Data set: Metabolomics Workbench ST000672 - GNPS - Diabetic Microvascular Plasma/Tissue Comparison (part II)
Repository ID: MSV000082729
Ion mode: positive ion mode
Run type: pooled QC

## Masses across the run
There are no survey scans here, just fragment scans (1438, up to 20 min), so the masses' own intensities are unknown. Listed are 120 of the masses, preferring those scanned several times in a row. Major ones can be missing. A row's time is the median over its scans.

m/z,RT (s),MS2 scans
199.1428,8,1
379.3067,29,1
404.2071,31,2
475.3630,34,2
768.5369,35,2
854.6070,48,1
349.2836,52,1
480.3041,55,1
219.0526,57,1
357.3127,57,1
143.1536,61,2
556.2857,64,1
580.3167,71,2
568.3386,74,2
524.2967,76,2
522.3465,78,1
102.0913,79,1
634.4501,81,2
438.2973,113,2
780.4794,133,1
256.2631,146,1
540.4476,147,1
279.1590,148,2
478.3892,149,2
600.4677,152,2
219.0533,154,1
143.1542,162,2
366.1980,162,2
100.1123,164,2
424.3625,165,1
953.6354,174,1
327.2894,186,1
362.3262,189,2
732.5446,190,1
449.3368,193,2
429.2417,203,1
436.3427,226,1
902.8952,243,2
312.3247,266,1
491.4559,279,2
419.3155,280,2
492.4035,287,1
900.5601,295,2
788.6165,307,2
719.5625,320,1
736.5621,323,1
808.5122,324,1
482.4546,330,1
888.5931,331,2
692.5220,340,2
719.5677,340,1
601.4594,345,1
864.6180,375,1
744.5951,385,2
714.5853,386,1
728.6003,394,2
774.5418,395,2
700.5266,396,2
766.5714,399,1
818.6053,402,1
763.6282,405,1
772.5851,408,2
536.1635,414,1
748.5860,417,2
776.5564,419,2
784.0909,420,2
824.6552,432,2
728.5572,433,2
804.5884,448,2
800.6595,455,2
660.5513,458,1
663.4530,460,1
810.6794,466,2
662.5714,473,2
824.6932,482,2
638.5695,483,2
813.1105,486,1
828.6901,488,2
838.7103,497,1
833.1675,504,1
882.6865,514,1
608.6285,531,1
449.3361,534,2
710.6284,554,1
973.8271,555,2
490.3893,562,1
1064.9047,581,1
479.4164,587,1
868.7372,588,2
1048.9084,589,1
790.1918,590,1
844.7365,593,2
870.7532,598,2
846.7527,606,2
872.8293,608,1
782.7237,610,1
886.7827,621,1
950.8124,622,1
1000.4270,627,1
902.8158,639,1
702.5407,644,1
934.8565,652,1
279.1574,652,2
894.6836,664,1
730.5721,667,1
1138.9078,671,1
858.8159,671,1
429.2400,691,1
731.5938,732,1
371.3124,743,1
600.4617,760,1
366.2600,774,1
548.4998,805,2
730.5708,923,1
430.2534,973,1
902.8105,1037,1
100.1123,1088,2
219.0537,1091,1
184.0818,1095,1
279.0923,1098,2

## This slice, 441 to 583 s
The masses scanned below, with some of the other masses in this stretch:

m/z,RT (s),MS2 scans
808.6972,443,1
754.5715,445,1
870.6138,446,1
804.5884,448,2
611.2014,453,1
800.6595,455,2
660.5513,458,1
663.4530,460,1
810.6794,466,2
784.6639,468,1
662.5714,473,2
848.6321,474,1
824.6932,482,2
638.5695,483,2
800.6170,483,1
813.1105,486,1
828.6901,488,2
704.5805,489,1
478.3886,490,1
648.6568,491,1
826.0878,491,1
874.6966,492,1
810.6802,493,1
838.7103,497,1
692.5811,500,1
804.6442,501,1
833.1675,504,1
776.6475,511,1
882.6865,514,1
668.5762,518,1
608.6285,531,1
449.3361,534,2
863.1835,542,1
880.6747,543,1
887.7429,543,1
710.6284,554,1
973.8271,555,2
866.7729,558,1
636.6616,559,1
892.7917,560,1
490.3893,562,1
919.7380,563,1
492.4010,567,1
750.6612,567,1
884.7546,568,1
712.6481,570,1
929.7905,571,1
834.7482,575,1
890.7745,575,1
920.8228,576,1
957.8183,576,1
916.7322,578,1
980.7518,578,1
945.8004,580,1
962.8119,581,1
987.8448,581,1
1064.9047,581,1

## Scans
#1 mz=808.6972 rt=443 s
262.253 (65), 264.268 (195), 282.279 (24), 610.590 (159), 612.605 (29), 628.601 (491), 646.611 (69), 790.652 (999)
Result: Tentative composition C49H94NO7+.

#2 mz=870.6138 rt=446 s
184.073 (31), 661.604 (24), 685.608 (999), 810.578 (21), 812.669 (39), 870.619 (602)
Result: Tentative composition C48H89NO10P+.

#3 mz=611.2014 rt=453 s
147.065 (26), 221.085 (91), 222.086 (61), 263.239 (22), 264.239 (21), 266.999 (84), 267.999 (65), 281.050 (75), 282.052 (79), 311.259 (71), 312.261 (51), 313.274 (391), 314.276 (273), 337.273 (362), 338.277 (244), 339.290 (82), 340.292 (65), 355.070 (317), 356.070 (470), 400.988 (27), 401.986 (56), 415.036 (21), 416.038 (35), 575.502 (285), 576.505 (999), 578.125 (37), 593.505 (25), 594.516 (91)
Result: Reads as siloxane background ion. This scan alone may not settle the call.

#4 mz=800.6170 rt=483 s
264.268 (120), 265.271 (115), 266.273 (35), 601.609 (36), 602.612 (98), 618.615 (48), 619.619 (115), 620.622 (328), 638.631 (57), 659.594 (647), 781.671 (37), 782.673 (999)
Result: PE 40:2, C45H86NO8P, [M+H]+; phosphatidylethanolamine by its class-specific fragments.
Peak assignments:
  264.268 = C18H34N+

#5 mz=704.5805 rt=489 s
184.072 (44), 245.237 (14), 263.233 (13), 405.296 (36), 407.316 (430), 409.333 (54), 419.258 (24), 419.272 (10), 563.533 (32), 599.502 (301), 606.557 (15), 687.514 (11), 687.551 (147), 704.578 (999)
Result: Likely formula C43H74O6 ([M+NH4]+, ion C43H78NO6+). Class: Glycerolipids.
Peak assignments:
  704.578 = precursor
  599.502 = C39H67O4+
  409.333 = C25H45O4+
  407.316 = C25H43O4+

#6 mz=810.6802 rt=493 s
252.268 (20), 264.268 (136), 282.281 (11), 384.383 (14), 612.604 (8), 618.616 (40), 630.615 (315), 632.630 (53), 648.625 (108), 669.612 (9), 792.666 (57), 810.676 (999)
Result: Fragments are those of a hexosylceramide. Mass fits HexCer 18:1;O2/24:1, C48H91NO8, as [M+H]+.
Peak assignments:
  810.676 = precursor
  648.625 = C46H80O+•
  632.630 = C42H82NO2+
  630.615 = C42H80NO2+
  618.616 = C41H80NO2+
  384.383 = C24H50NO2+
  264.268 = C18H34N+
  252.268 = C17H34N+

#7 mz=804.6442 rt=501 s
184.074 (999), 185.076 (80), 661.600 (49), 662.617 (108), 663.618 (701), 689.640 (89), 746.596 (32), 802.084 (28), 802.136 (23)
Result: Tentative composition C45H91NO8P+. Class: Glycerophospholipids. This scan alone may not settle the call.
Peak assignments:
  184.074 = C5H15NO4P+

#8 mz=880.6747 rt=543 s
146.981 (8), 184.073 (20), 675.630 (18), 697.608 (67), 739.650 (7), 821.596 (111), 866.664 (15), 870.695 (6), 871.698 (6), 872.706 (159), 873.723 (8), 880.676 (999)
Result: Ion formula C49H96NNaO8P+; adduct and structure open.

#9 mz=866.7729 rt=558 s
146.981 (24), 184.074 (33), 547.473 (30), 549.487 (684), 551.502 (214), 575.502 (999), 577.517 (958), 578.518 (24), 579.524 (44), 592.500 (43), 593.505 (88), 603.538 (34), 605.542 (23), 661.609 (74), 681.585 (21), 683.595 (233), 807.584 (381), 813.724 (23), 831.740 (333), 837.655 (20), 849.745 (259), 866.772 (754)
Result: Ion formula C53H104NO7+; adduct and structure open. Class: Glycerolipids.
Peak assignments:
  866.772 = precursor
  831.740 = C53H99O6+
  661.609 = C43H81O4+
  577.517 = C37H69O4+
  551.502 = C35H67O4+
  549.487 = C35H65O4+

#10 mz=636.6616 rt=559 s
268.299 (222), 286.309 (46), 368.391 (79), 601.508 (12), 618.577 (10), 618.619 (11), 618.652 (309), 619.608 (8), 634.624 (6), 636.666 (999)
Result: [M+H]+ of C42H85NO2; a weak lead is N-[(2S,3R)-3-hydroxyoctadecan-2-yl]tetracosanamide, CCCCCCCCCCCCCCCCCCCCCCCC(=O)NC(C)C(O)CCCCCCCCCCCCCCC or something close to it.
Peak assignments:
  636.666 = precursor
  618.652 = C42H84NO+
  368.391 = C24H50NO+
  286.309 = C18H40NO+
  268.299 = C18H38N+

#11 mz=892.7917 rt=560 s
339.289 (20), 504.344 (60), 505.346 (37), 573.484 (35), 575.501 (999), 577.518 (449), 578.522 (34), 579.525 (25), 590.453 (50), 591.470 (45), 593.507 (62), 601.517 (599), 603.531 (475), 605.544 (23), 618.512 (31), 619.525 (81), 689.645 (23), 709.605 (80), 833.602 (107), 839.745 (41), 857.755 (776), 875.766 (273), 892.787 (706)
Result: Mass differences fit NH3 to 875.766, H2O + NH3 to 857.755.

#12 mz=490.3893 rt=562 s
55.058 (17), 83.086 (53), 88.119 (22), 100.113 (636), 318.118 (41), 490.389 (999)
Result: Likely formula C30H51NO4 ([M+H]+, ion C30H52NO4+).
Peak assignments:
  490.389 = precursor
  100.113 = C6H14N+
  83.086 = C6H11+

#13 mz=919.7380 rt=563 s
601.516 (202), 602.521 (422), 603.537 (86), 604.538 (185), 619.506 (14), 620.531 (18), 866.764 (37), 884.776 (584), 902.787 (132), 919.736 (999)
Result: Ion formula C57H100NaO7+; adduct and structure open. This ion alone may not settle the call.

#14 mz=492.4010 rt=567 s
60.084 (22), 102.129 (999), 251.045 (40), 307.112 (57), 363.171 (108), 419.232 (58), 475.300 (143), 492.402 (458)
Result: By mass alone: 102.129 C6H16N+. Tentative formulas, best first: C30H54NO4+ 0.09.

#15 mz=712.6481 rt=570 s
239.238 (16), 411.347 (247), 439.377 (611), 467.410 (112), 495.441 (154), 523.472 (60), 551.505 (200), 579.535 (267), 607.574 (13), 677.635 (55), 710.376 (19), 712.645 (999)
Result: Tentative composition C43H86NO6+.
Peak assignments:
  712.645 = precursor
  579.535 = C37H71O4+
  551.505 = C35H67O4+
  523.472 = C33H63O4+
  495.441 = C31H59O4+
  467.410 = C29H55O4+
  439.377 = C27H51O4+
  411.347 = C25H47O4+

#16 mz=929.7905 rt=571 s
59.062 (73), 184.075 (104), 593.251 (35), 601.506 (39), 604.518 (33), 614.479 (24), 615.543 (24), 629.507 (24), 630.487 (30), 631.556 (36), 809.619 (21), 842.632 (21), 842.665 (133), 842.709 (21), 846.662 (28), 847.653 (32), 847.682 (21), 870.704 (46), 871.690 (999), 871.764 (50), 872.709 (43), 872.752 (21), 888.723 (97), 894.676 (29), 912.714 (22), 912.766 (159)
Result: Tentative composition C57H105N2O7+. This ion alone may not settle the call.

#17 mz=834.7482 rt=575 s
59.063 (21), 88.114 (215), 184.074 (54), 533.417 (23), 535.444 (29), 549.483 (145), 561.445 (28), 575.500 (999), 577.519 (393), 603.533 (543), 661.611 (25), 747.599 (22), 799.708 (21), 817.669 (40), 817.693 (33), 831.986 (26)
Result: Ion formula C52H100NO6+; adduct and structure open. This scan alone may not settle the call.

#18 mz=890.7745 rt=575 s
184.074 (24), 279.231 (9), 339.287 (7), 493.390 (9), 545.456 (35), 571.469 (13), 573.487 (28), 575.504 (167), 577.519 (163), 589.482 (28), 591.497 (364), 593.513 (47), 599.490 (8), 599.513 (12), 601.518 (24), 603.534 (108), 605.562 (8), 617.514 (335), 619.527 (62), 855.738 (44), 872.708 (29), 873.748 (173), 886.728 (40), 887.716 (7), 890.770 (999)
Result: Mass differences fit NH3 to 873.748, H2O + NH3 to 855.738.

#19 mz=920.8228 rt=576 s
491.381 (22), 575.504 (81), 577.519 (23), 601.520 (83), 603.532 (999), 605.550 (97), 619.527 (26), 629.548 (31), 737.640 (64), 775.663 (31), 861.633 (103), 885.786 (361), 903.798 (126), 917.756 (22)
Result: Tentative composition C57H110NO7+.
Peak assignments:
  903.798 = C57H107O7+
  885.786 = C57H105O6+
  605.550 = C39H73O4+
  603.532 = C39H71O4+
  575.504 = C37H67O4+

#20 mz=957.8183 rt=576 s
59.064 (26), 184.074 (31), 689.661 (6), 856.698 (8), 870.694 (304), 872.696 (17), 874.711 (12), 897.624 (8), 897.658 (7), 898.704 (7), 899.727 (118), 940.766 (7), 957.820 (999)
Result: Tentative composition C59H109N2O7+. This ion alone may not settle the call.

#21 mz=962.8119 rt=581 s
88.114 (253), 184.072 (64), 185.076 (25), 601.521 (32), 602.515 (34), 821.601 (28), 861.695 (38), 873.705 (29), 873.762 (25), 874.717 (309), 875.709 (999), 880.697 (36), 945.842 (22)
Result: Tentative composition C62H108NO6+.
Peak assignments:
  875.709 = C57H95O6+

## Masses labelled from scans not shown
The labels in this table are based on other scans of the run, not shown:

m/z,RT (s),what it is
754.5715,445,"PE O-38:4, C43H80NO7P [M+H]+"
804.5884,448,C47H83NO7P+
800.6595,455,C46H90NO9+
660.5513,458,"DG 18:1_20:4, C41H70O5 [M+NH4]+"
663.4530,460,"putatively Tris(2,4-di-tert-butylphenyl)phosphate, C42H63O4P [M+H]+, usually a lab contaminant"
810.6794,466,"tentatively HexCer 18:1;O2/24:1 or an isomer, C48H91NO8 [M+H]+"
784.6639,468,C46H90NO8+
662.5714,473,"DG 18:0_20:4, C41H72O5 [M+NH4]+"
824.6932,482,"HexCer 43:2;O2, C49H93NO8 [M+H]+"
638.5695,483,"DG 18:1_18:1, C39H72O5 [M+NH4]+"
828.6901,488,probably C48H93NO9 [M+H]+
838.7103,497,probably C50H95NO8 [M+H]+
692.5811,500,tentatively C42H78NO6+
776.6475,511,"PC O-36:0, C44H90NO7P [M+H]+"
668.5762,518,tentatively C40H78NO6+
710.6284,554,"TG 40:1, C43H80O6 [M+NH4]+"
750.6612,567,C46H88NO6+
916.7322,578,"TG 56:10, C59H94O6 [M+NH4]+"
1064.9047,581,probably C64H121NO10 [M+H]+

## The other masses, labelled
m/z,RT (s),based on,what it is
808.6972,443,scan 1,tentatively C49H94NO7+
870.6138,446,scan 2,tentatively C48H89NO10P+
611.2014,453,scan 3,probably a siloxane background ion
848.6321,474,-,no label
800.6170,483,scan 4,"PE 40:2, C45H86NO8P [M+H]+"
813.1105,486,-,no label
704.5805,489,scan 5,probably C43H74O6 [M+NH4]+
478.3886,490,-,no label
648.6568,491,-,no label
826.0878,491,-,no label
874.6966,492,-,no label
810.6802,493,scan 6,"HexCer 18:1;O2/24:1, C48H91NO8 [M+H]+"
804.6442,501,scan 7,tentatively C45H91NO8P+
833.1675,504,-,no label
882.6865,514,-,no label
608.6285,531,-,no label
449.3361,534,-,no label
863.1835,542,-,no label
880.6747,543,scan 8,probably C49H96NNaO8P+
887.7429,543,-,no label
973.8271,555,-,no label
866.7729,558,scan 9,C53H104NO7+
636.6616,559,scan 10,"tentatively N-[(2S,3R)-3-hydroxyoctadecan-2-yl]tetracosanamide or an isomer, C42H85NO2 [M+H]+"
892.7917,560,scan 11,no label
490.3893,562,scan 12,probably C30H51NO4 [M+H]+
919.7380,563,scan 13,probably C57H100NaO7+
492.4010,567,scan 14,no label
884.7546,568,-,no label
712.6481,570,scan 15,tentatively C43H86NO6+
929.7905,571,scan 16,tentatively C57H105N2O7+
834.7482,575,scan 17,probably C52H100NO6+
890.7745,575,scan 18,no label
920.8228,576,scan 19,tentatively C57H110NO7+
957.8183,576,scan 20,tentatively C59H109N2O7+
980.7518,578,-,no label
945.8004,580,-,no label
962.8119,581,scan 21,tentatively C62H108NO6+
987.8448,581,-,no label